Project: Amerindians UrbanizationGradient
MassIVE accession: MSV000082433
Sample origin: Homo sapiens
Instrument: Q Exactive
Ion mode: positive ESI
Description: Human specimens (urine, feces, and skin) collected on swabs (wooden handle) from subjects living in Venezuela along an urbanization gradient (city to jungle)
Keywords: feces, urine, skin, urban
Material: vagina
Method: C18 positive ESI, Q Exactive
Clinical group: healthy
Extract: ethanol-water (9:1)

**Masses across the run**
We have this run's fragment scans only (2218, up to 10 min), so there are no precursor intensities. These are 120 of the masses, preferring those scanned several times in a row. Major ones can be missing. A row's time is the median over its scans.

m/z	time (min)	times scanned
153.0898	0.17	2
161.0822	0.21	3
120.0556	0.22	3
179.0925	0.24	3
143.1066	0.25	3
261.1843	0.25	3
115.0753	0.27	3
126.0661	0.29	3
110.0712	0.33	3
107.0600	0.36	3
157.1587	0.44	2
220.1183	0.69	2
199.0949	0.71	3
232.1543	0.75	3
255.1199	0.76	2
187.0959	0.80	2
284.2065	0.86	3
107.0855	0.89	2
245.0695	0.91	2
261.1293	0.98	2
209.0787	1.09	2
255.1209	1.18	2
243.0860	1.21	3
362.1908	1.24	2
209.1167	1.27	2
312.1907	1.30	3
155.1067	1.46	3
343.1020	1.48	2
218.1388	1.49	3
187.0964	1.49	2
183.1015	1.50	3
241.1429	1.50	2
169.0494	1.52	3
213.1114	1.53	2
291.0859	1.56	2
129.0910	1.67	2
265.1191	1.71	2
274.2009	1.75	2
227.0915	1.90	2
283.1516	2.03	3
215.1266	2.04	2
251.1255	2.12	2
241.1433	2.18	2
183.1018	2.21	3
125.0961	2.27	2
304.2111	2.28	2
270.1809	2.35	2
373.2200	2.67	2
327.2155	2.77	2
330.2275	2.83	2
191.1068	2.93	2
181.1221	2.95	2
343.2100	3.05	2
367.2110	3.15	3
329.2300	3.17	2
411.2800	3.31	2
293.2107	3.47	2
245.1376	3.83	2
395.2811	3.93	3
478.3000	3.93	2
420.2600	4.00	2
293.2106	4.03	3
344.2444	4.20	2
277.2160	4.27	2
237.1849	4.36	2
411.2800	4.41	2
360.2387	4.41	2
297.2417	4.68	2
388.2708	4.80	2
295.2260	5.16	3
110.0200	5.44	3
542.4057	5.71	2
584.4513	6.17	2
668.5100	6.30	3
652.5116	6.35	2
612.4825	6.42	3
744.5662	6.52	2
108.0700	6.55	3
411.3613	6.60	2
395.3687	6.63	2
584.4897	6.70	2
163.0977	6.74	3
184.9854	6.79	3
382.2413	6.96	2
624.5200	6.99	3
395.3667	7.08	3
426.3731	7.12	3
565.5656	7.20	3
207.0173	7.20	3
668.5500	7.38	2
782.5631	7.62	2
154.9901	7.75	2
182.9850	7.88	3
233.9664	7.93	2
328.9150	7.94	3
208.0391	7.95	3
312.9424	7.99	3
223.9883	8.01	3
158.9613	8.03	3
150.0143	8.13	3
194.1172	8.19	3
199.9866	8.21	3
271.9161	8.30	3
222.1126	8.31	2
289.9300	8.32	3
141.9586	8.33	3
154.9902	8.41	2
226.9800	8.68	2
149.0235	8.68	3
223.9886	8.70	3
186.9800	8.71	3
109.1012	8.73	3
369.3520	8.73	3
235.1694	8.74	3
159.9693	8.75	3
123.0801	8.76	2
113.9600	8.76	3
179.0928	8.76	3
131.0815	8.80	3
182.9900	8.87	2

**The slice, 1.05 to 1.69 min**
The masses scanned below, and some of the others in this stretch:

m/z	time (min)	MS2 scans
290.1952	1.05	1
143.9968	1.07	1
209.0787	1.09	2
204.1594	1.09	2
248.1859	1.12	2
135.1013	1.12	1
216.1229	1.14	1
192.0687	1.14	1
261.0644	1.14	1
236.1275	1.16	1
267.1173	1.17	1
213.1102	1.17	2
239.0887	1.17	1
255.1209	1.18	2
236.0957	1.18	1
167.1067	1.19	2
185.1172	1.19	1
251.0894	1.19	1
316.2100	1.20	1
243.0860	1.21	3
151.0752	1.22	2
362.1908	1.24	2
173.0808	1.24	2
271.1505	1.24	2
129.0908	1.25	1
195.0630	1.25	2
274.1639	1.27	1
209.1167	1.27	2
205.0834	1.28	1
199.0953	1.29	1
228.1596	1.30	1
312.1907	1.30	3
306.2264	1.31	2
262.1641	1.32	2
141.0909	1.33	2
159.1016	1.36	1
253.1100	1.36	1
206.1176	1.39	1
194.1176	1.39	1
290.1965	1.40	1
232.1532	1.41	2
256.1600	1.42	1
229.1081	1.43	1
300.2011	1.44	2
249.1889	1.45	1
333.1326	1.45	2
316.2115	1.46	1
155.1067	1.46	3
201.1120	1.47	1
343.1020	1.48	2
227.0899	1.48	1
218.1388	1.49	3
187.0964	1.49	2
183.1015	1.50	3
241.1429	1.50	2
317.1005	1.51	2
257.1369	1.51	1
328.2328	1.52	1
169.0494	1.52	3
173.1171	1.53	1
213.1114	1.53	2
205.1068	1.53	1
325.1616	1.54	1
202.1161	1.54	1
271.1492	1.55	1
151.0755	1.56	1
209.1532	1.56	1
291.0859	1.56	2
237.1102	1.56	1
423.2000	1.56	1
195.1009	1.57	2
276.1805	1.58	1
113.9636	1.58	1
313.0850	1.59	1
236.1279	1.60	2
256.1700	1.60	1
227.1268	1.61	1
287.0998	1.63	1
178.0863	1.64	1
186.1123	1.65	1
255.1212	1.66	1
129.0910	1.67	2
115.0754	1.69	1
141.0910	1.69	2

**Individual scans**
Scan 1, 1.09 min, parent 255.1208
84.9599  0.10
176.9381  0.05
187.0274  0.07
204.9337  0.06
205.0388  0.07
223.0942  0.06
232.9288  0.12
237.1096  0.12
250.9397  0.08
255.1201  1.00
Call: C11H20NaO5+; most likely C11H20O5 as [M+Na]+. No structure assigned. This scan alone may not settle the call.
Peak formulas, by exact mass: m/z 223.0942 C10H16NaO4+ (CH4O lost); m/z 237.1096 C11H18NaO4+ (H2O lost); m/z 255.1201 C11H20NaO5+ precursor

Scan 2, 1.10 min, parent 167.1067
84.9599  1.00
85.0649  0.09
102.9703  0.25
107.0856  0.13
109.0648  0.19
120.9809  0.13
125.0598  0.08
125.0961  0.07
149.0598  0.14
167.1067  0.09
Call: C10H15O2+; most likely C10H14O2 as [M+H]+. No structure assigned. Much of the strong signal is not assigned to this ion.

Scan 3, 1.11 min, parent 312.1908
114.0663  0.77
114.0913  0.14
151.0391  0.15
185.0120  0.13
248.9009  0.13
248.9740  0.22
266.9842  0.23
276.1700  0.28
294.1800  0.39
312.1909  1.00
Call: Formula candidates: C15H26N3O4+ 0.80. If right, neutral C15H25N3O4, [M+H]+. If C15H26N3O4+: fragments: 294.1800 C15H24N3O3+, 276.1700 C15H22N3O2+, 151.0391 C8H7O3+, 114.0913 C6H12NO+, 114.0663 C4H8N3O+. Losses from the precursor: H2O to 294.1800, 2 H2O to 276.1700.

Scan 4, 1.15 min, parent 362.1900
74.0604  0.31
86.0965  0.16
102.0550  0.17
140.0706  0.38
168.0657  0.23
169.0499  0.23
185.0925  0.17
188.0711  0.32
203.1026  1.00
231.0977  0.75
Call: Tentative composition C15H28N3O7+. This scan alone may not settle the call.
Possible structures for C15H27N3O7 [M+H]+ (probability): 0.14 Thr-Glu-Leu, CC(C)CC(NC(=O)C(CCC(=O)O)NC(=O)C(N)C(C)O)C(=O)O; 0.05 Thr-Glu-Ile, CCC(C)C(NC(=O)C(CCC(=O)O)NC(=O)C(N)C(C)O)C(=O)O; 0.81 something else
Peak formulas, by exact mass: m/z 74.0604 C3H8NO+; m/z 86.0965 C5H12N+; m/z 102.0550 C4H8NO2+; m/z 140.0706 C7H10NO2+; m/z 168.0657 C8H10NO3+; m/z 169.0499 C8H9O4+; m/z 185.0925 C8H13N2O3+; m/z 188.0711 C11H10NO2+; m/z 203.1026 C8H15N2O4+; m/z 231.0977 C9H15N2O5+

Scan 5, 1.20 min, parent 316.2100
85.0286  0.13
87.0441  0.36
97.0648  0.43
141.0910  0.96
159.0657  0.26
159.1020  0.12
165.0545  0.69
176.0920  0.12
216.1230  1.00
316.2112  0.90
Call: Tentative composition C16H30NO5+.
Possible structures for C16H29NO5 [M+H]+ (probability): 0.20 COC(=O)CCC(=O)OCCN1C(C)(C)CC(O)CC1(C)C; 0.11 C=C(CC(=O)OC)OOCCN1C(C)(C)CC(O)CC1(C)C; 0.69 something else
Peak formulas, by exact mass: m/z 85.0286 C4H5O2+; m/z 87.0441 C4H7O2+; m/z 97.0648 C6H9O+; m/z 141.0910 C8H13O2+; m/z 159.0657 C7H11O4+; m/z 159.1020 C8H15O3+; m/z 165.0545 C9H9O3+; m/z 176.0920 C7H14NO4+; m/z 216.1230 C10H18NO4+; m/z 316.2112 C16H30NO5+ precursor

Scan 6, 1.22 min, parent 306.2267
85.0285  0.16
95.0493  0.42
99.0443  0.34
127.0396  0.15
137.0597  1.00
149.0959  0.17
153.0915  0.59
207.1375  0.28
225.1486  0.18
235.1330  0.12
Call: Formula candidates: C15H32NO5+ 0.81. If C15H32NO5+: peaks explained: 225.1486 C13H21O3+, 207.1375 C13H19O2+, 153.0915 C9H13O2+, 149.0959 C10H13O+, 137.0597 C8H9O2+, 127.0396 C6H7O3+, 99.0443 C5H7O2+, 95.0493 C6H7O+, 85.0285 C4H5O2+.

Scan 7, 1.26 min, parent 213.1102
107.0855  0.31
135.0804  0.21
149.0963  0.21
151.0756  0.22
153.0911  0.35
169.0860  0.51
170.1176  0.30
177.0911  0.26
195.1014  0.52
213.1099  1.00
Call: Tentative composition C9H18NaO4+. This spectrum alone may not be enough to confirm it.

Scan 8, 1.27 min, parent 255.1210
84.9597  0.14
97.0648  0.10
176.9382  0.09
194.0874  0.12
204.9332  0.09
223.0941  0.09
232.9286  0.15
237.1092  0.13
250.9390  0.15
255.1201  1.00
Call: Tentative composition C11H20NaO5+.

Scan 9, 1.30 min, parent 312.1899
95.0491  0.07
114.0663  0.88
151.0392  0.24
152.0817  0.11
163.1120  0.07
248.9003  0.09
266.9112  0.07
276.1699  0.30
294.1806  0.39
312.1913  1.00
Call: Losses from the precursor: H2O to 294.1806, 2 H2O to 276.1699. Fragments with one fitting formula: 152.0817 C7H10N3O+, 114.0663 C4H8N3O+, 95.0491 C6H7O+.

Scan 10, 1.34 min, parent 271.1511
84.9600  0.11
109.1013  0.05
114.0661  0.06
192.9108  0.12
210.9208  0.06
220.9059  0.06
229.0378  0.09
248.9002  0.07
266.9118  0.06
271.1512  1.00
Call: Tentative composition C12H24NaO5+.

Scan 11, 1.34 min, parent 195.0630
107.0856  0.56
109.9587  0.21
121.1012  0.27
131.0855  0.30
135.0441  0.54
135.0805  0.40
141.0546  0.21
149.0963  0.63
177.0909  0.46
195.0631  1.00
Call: Unassigned.

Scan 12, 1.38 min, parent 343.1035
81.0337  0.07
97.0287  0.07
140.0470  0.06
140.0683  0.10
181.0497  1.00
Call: Tentatively COc1cc(C(=O)OCC2OC(O)C(O)C(O)C2O)cc(OC)c1O or a related isomer (C15H20O10, [M+H-H2O]+). Class: Tannins.
Peak formulas, by exact mass: m/z 81.0337 C5H5O+; m/z 97.0287 C5H5O2+; m/z 181.0497 C9H9O4+

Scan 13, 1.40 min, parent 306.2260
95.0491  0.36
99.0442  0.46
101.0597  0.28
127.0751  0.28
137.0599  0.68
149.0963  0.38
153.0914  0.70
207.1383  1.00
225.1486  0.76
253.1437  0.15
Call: Tentative composition C15H32NO5+. This scan alone may not settle the call.
Peak formulas, by exact mass: m/z 95.0491 C6H7O+; m/z 99.0442 C5H7O2+; m/z 101.0597 C5H9O2+; m/z 127.0751 C7H11O2+; m/z 137.0599 C8H9O2+; m/z 149.0963 C10H13O+; m/z 153.0914 C9H13O2+; m/z 207.1383 C13H19O2+; m/z 225.1486 C13H21O3+

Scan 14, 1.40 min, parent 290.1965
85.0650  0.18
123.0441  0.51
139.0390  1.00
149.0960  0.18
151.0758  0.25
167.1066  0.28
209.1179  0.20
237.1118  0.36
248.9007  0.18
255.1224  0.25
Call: Tentative composition C14H28NO5+. This spectrum alone may not be enough to confirm it.
Peak formulas, by exact mass: m/z 85.0650 C5H9O+; m/z 123.0441 C7H7O2+; m/z 139.0390 C7H7O3+; m/z 149.0960 C10H13O+; m/z 151.0758 C9H11O2+; m/z 209.1179 C12H17O3+

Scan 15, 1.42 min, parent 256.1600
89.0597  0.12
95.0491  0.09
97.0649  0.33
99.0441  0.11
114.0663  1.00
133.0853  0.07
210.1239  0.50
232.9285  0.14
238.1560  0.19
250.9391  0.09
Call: Unknown.

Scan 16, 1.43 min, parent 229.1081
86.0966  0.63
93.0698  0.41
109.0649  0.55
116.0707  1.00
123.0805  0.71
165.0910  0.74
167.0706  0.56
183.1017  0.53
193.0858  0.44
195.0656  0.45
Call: Losses from the precursor: CH2O2 to 183.1017. Fragments with one fitting formula: 109.0649 C7H9O+, 93.0698 C7H9+, 86.0966 C5H12N+.

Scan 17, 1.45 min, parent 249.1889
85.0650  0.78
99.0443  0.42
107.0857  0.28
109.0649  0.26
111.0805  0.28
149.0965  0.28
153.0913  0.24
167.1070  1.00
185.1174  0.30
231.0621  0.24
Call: Unassigned.

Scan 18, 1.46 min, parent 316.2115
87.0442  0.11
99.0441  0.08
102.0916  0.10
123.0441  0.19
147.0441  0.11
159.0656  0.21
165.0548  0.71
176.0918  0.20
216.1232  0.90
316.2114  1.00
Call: C16H30NO5+; most likely C16H29NO5 as [M+H]+. No structure assigned.
Possible structures for C16H29NO5 [M+H]+ (probability): 0.44 COC(=O)CCC(=O)OCCN1C(C)(C)CC(O)CC1(C)C; 0.19 C=C(CC(=O)OC)OOCCN1C(C)(C)CC(O)CC1(C)C; 0.37 something else
Peak formulas, by exact mass: m/z 87.0442 C4H7O2+; m/z 99.0441 C5H7O2+; m/z 102.0916 C5H12NO+; m/z 123.0441 C7H7O2+; m/z 147.0441 C9H7O2+; m/z 159.0656 C7H11O4+; m/z 165.0548 C9H9O3+; m/z 176.0918 C7H14NO4+; m/z 216.1232 C10H18NO4+; m/z 316.2114 C16H30NO5+ precursor

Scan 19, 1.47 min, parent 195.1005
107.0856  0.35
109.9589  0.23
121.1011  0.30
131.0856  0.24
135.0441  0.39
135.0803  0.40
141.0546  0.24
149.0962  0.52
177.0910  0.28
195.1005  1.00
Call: Losses from the precursor: H2O to 177.0910, CH2O2 to 149.0962, C2H4O2 to 135.0803, CH2O2 + H2O to 131.0856. Fragments with one fitting formula: 149.0962 C10H13O+, 131.0856 C10H11+, 107.0856 C8H11+.

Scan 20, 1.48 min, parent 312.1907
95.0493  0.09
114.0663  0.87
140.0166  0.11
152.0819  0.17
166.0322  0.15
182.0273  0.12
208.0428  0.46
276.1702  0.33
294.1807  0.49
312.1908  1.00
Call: Losses from the precursor: H2O to 294.1807, 2 H2O to 276.1702. Fragments with one fitting formula: 152.0819 C7H10N3O+, 114.0663 C4H8N3O+, 95.0493 C6H7O+.

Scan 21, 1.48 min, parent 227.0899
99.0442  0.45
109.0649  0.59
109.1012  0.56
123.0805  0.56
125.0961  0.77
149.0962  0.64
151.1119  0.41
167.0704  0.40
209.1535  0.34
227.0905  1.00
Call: Fragments with one fitting formula: 151.1119 C10H15O+, 149.0962 C10H13O+, 109.1012 C8H13+, 109.0649 C7H9O+, 99.0442 C5H7O2+.

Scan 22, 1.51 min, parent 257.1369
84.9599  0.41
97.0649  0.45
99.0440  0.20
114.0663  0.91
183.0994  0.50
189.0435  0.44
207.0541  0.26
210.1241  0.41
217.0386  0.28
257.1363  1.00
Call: Fragments with one fitting formula: 114.0663 C4H8N3O+, 99.0440 C5H7O2+, 97.0649 C6H9O+.

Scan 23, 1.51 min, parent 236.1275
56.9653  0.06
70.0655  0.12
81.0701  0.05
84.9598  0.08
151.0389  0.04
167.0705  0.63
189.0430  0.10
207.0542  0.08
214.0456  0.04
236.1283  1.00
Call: C13H18NO3+; most likely C13H17NO3 as [M+H]+. No structure assigned. This scan alone may not settle the call.
Possible structures (probability): 0.35 1-(4-hydroxy-3-methoxyphenyl)-2-pyrrolidin-2-ylethanone, COc1cc(C(=O)CC2CCCN2)ccc1O as [M+H]+; 0.03 Demethylsorbicillin, CC=CC=CC(=O)c1ccc(O)c(C)c1O as [M+NH4]+; 0.62 something else
Peak formulas, by exact mass: m/z 70.0655 C4H8N+; m/z 81.0701 C6H9+; m/z 151.0389 C8H7O3+ (C5H11N lost); m/z 167.0705 C9H11O3+ (C4H7N lost); m/z 236.1283 C13H18NO3+ precursor

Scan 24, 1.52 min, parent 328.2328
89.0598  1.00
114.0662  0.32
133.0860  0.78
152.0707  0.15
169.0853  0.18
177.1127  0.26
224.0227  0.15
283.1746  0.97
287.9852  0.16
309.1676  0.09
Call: Tentative composition C14H34NO7+.
Possible structures for C14H30O7 [M+NH4]+ (probability): 0.19 CCOCCOCCOCCOCCOCCOCCO; 0.08 CCC(O)COCCOCCOCCOCCOCCO; 0.73 something else
Peak formulas, by exact mass: m/z 89.0598 C4H9O2+; m/z 152.0707 C8H10NO2+; m/z 169.0853 C9H13O3+; m/z 177.1127 C8H17O4+; m/z 283.1746 C12H27O7+ (C2H7N lost)

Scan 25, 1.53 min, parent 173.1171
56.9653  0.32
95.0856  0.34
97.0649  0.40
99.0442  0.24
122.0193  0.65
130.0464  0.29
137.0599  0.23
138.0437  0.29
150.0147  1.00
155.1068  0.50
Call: C9H17O3+; most likely C9H16O3 as [M+H]+. No structure assigned. Much of the strong signal is not assigned to this ion.

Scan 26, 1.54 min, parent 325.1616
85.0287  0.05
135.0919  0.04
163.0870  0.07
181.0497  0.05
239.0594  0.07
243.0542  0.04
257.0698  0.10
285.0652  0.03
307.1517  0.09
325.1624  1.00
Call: The ion at 163.0870 would be the monomer if this is a proton-bound dimer. Losses from the precursor: H2O to 307.1517. Fragments with one fitting formula: 85.0287 C4H5O2+.

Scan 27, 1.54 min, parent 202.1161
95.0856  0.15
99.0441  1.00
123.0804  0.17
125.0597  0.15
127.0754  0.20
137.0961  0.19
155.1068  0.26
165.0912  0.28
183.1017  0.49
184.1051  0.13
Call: C10H17O4+; most likely C10H16O4 as [M+H]+. No structure assigned. What was isolated is the M+1 isotope of that ion.

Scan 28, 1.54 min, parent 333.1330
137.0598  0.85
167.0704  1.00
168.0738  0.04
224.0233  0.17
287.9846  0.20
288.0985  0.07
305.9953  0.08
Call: Ion formula C18H21O6+; adduct and structure open. This scan alone may not settle the call.
Peak formulas, by exact mass: m/z 137.0598 C8H9O2+; m/z 167.0704 C9H11O3+

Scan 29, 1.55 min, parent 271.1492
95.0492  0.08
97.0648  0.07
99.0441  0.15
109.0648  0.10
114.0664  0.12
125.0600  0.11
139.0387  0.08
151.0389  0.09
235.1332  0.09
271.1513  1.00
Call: Fragments with one fitting formula: 125.0600 C7H9O2+, 114.0664 C4H8N3O+, 109.0648 C7H9O+, 99.0441 C5H7O2+, 97.0648 C6H9O+, 95.0492 C6H7O+.

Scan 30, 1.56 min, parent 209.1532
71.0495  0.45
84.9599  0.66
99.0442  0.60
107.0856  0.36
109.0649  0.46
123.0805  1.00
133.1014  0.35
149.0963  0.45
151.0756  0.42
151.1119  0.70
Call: C13H21O2+; most likely C13H20O2 as [M+H]+. No structure assigned.
Peak formulas, by exact mass: m/z 71.0495 C4H7O+; m/z 99.0442 C5H7O2+; m/z 107.0856 C8H11+; m/z 109.0649 C7H9O+; m/z 149.0963 C10H13O+ (C3H8O lost); m/z 151.0756 C9H11O2+ (C4H10 lost); m/z 151.1119 C10H15O+ (C3H6O lost)

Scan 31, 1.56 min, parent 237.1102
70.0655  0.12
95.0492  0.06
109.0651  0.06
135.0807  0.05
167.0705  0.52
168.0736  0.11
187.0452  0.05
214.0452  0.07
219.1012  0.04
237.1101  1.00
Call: Fragments with one fitting formula: 109.0651 C7H9O+, 95.0492 C6H7O+, 70.0655 C4H8N+.

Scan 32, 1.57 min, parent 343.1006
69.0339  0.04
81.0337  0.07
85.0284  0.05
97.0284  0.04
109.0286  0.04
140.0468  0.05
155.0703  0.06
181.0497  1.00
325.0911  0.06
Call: Tentatively COc1cc(C(=O)OCC2OC(O)C(O)C(O)C2O)cc(OC)c1O or a related isomer (C15H20O10, [M+H-H2O]+). Class: Tannins.
Peak formulas, by exact mass: m/z 69.0339 C4H5O+; m/z 81.0337 C5H5O+; m/z 85.0284 C4H5O2+; m/z 97.0284 C5H5O2+; m/z 109.0286 C6H5O2+; m/z 155.0703 C8H11O3+; m/z 181.0497 C9H9O4+; m/z 325.0911 C15H17O8+ (H2O lost)

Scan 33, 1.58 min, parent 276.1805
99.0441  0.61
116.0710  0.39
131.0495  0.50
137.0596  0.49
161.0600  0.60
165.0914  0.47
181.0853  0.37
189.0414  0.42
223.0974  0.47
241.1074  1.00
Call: C13H26NO5+; most likely C13H25NO5 as [M+H]+. No structure assigned. This scan alone may not settle the call.
Peak formulas, by exact mass: m/z 99.0441 C5H7O2+; m/z 116.0710 C5H10NO2+; m/z 131.0495 C9H7O+; m/z 137.0596 C8H9O2+; m/z 165.0914 C10H13O2+; m/z 181.0853 C10H13O3+

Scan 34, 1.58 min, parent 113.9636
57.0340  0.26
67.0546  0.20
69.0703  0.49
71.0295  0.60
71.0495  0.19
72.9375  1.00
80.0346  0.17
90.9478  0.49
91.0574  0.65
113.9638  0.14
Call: Not annotated.

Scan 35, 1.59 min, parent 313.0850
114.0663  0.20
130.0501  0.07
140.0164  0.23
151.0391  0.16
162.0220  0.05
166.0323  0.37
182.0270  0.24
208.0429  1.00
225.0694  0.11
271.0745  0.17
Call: Likely Acetaminophen mercapturate, CC(=O)Nc1ccc(O)c(SCC(NC(C)=O)C(=O)O)c1 (C13H16N2O5S, [M+H]+). Class: Carboxylic acids and derivatives.
Possible structures for C13H16N2O5S [M+H]+ (probability): 0.74 Acetaminophen mercapturate, CC(=O)Nc1ccc(O)c(SCC(NC(C)=O)C(=O)O)c1; 0.26 something else
Peak formulas, by exact mass: m/z 130.0501 C5H8NO3+ (*CC(NC(C)=O)C(=O)O); m/z 140.0164 C6H6NOS+; m/z 151.0391 C8H7O3+; m/z 162.0220 C5H8NO3S+ (*SCC(NC(C)=O)C(=O)O); m/z 166.0323 C8H8NOS+; m/z 182.0270 C8H8NO2S+ (*Sc1cc(NC(C)=O)ccc1O); m/z 208.0429 C10H10NO2S+; m/z 225.0694 C10H13N2O2S+ (C3H4O3 lost); m/z 271.0745 C11H15N2O4S+ (C2H2O lost)

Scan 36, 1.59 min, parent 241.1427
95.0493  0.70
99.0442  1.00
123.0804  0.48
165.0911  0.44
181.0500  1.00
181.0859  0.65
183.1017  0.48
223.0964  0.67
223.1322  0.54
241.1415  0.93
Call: Losses from the precursor: H2O to 223.1322. Fragments with one fitting formula: 99.0442 C5H7O2+, 95.0493 C6H7O+.

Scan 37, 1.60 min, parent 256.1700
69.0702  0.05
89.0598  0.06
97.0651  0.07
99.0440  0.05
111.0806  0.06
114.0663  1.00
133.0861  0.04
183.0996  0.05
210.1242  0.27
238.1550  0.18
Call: Tentative composition C17H22NO+. This spectrum alone may not be enough to confirm it. Much of the strong signal is not assigned to this ion.

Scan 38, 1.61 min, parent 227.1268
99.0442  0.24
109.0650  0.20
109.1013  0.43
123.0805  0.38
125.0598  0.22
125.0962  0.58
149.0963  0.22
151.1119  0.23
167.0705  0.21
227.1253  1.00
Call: Fragments with one fitting formula: 151.1119 C10H15O+, 149.0963 C10H13O+, 125.0598 C7H9O2+, 109.1013 C8H13+, 109.0650 C7H9O+, 99.0442 C5H7O2+.

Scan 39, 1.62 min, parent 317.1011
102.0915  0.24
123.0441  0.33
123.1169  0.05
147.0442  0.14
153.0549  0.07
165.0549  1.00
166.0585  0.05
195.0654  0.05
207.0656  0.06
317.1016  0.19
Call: C17H17O6+; most likely C17H16O6 as [M+H]+. No structure assigned.
Peak formulas, by exact mass: m/z 123.0441 C7H7O2+; m/z 147.0442 C9H7O2+; m/z 153.0549 C8H9O3+; m/z 165.0549 C9H9O3+; m/z 195.0654 C10H11O4+; m/z 207.0656 C11H11O4+; m/z 317.1016 C17H17O6+ precursor

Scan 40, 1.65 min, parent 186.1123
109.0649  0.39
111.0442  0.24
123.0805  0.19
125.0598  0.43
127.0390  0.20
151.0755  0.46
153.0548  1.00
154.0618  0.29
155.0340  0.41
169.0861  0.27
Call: C9H16NO3+; most likely C9H12O3 as [M+NH4]+. No structure assigned.
Possible structures for C9H12O3 [M+NH4]+ (probability): 0.06 1,2,3-trimethoxybenzene, COc1cccc(OC)c1OC; 0.04 1,2,4-Trimethoxybenzene, COc1ccc(OC)c(OC)c1; 0.90 something else
Peak formulas, by exact mass: m/z 109.0649 C7H9O+ (C2H7NO2 lost); m/z 111.0442 C6H7O2+ (C3H9NO lost); m/z 125.0598 C7H9O2+ (C2H7NO lost); m/z 127.0390 C6H7O3+ (C3H9N lost); m/z 151.0755 C9H11O2+ (H2O + NH3 lost); m/z 154.0618 C8H10O3+•; m/z 169.0861 C9H13O3+ (NH3 lost)

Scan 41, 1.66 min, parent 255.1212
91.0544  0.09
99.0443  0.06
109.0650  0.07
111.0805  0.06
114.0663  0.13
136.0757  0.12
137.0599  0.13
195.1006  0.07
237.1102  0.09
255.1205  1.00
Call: Losses from the precursor: H2O to 237.1102, C2H4O2 to 195.1006. Fragments with one fitting formula: 136.0757 C8H10NO+, 114.0663 C4H8N3O+, 111.0805 C7H11O+, 109.0650 C7H9O+, 99.0443 C5H7O2+, 91.0544 C7H7+.

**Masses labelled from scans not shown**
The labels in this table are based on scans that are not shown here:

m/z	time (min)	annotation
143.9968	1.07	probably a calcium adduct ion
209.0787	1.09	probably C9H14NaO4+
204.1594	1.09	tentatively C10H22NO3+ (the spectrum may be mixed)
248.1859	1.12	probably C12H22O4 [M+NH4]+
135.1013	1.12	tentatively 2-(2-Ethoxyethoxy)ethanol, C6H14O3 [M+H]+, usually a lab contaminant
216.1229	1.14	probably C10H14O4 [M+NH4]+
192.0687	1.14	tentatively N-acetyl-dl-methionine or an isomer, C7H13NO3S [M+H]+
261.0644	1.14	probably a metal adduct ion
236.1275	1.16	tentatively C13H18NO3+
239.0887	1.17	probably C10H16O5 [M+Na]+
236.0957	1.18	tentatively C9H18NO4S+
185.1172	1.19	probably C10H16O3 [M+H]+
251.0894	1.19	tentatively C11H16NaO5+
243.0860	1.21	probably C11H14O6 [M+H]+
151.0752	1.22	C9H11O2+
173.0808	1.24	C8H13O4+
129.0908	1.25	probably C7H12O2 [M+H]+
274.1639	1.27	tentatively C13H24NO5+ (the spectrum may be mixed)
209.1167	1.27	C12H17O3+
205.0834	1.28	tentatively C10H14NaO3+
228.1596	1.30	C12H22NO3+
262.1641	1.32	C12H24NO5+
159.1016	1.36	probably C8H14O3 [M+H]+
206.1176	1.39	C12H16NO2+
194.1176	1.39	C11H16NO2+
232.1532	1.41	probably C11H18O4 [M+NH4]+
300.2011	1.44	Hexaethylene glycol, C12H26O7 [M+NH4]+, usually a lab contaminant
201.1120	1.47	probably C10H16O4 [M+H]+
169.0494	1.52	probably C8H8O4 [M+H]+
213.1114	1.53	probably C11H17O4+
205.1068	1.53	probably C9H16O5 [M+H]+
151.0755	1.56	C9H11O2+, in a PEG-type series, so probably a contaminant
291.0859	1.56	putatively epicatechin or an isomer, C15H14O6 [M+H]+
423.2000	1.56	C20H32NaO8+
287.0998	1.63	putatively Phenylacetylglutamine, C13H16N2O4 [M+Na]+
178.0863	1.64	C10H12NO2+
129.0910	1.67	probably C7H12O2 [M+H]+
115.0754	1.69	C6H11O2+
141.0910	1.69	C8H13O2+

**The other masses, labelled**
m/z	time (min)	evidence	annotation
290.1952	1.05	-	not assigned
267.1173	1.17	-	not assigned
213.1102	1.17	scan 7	tentatively C9H18NaO4+
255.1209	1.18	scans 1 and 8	probably C11H20O5 [M+Na]+
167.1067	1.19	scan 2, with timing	probably [M+H-H2O]+ of the molecule that gives 185.1172 (C10H16O3)
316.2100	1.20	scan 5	tentatively C16H30NO5+
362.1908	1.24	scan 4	tentatively C15H28N3O7+
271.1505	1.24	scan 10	tentatively C12H24NaO5+
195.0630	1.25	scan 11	not assigned
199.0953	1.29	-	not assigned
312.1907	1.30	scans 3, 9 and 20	not assigned
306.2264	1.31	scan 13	tentatively C15H32NO5+
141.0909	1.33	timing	probably [M+H-H2O]+ of the molecule that gives 159.1016 (C8H14O3)
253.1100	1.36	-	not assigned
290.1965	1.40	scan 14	tentatively C14H28NO5+
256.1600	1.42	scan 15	not assigned
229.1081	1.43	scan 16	not assigned
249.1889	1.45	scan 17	not assigned
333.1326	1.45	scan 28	probably C18H21O6+
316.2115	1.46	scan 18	probably C16H29NO5 [M+H]+
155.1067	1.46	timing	probably [M+H-H2O]+ of the molecule that gives 173.1171 (C9H16O3)
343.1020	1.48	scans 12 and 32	tentatively COc1cc(C(=O)OCC2OC(O)C(O)C(O)C2O)cc(OC)c1O or an isomer, C15H20O10 [M+H-H2O]+
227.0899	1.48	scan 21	not assigned
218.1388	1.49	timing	probably [M+NH4]+ of the molecule that gives 201.1120 (C10H16O4)
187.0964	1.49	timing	probably [M+H-H2O]+ of the molecule that gives 205.1068 (C9H16O5)
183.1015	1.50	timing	probably [M+H-H2O]+ of the molecule that gives 201.1120 (C10H16O4)
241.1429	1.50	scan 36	not assigned
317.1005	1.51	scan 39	probably C17H16O6 [M+H]+
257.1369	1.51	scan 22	not assigned
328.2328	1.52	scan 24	tentatively C14H34NO7+
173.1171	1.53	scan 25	probably C9H16O3 [M+H]+ (the spectrum may be mixed)
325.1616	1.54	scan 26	not assigned
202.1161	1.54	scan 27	perhaps an isotope peak of C10H17O4+
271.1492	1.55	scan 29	not assigned
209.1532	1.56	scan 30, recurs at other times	probably C13H20O2 [M+H]+ (perhaps background, or a peak's tail)
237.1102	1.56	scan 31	not assigned
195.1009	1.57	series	probably a PEG-type polymer or detergent, in a series 44.026 Da apart in neutral mass
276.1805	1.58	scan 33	probably C13H25NO5 [M+H]+
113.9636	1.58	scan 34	not assigned
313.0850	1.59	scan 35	likely Acetaminophen mercapturate, C13H16N2O5S [M+H]+
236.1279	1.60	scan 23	probably C13H17NO3 [M+H]+
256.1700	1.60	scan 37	tentatively C17H22NO+ (the spectrum may be mixed)
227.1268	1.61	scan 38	not assigned
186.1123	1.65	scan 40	probably C9H12O3 [M+NH4]+
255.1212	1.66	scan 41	not assigned

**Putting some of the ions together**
- At 1.19 min, 2 masses probably come from one molecule, C10H16O3: 185.1172 [M+H]+ and 167.1067 [M+H-H2O]+.
- At 1.36 min, 2 masses probably come from one molecule, C8H14O3: 159.1016 [M+H]+ and 141.0909 [M+H-H2O]+.
- At 1.47 min, 3 masses probably come from one molecule, C10H16O4: 201.1120 [M+H]+, 218.1388 [M+NH4]+ and 183.1015 [M+H-H2O]+.
- At 1.53 min, 2 masses probably come from one molecule, C9H16O3: 173.1171 [M+H]+ and 155.1067 [M+H-H2O]+.
- At 1.53 min, 2 masses probably come from one molecule, C9H16O5: 205.1068 [M+H]+ and 187.0964 [M+H-H2O]+.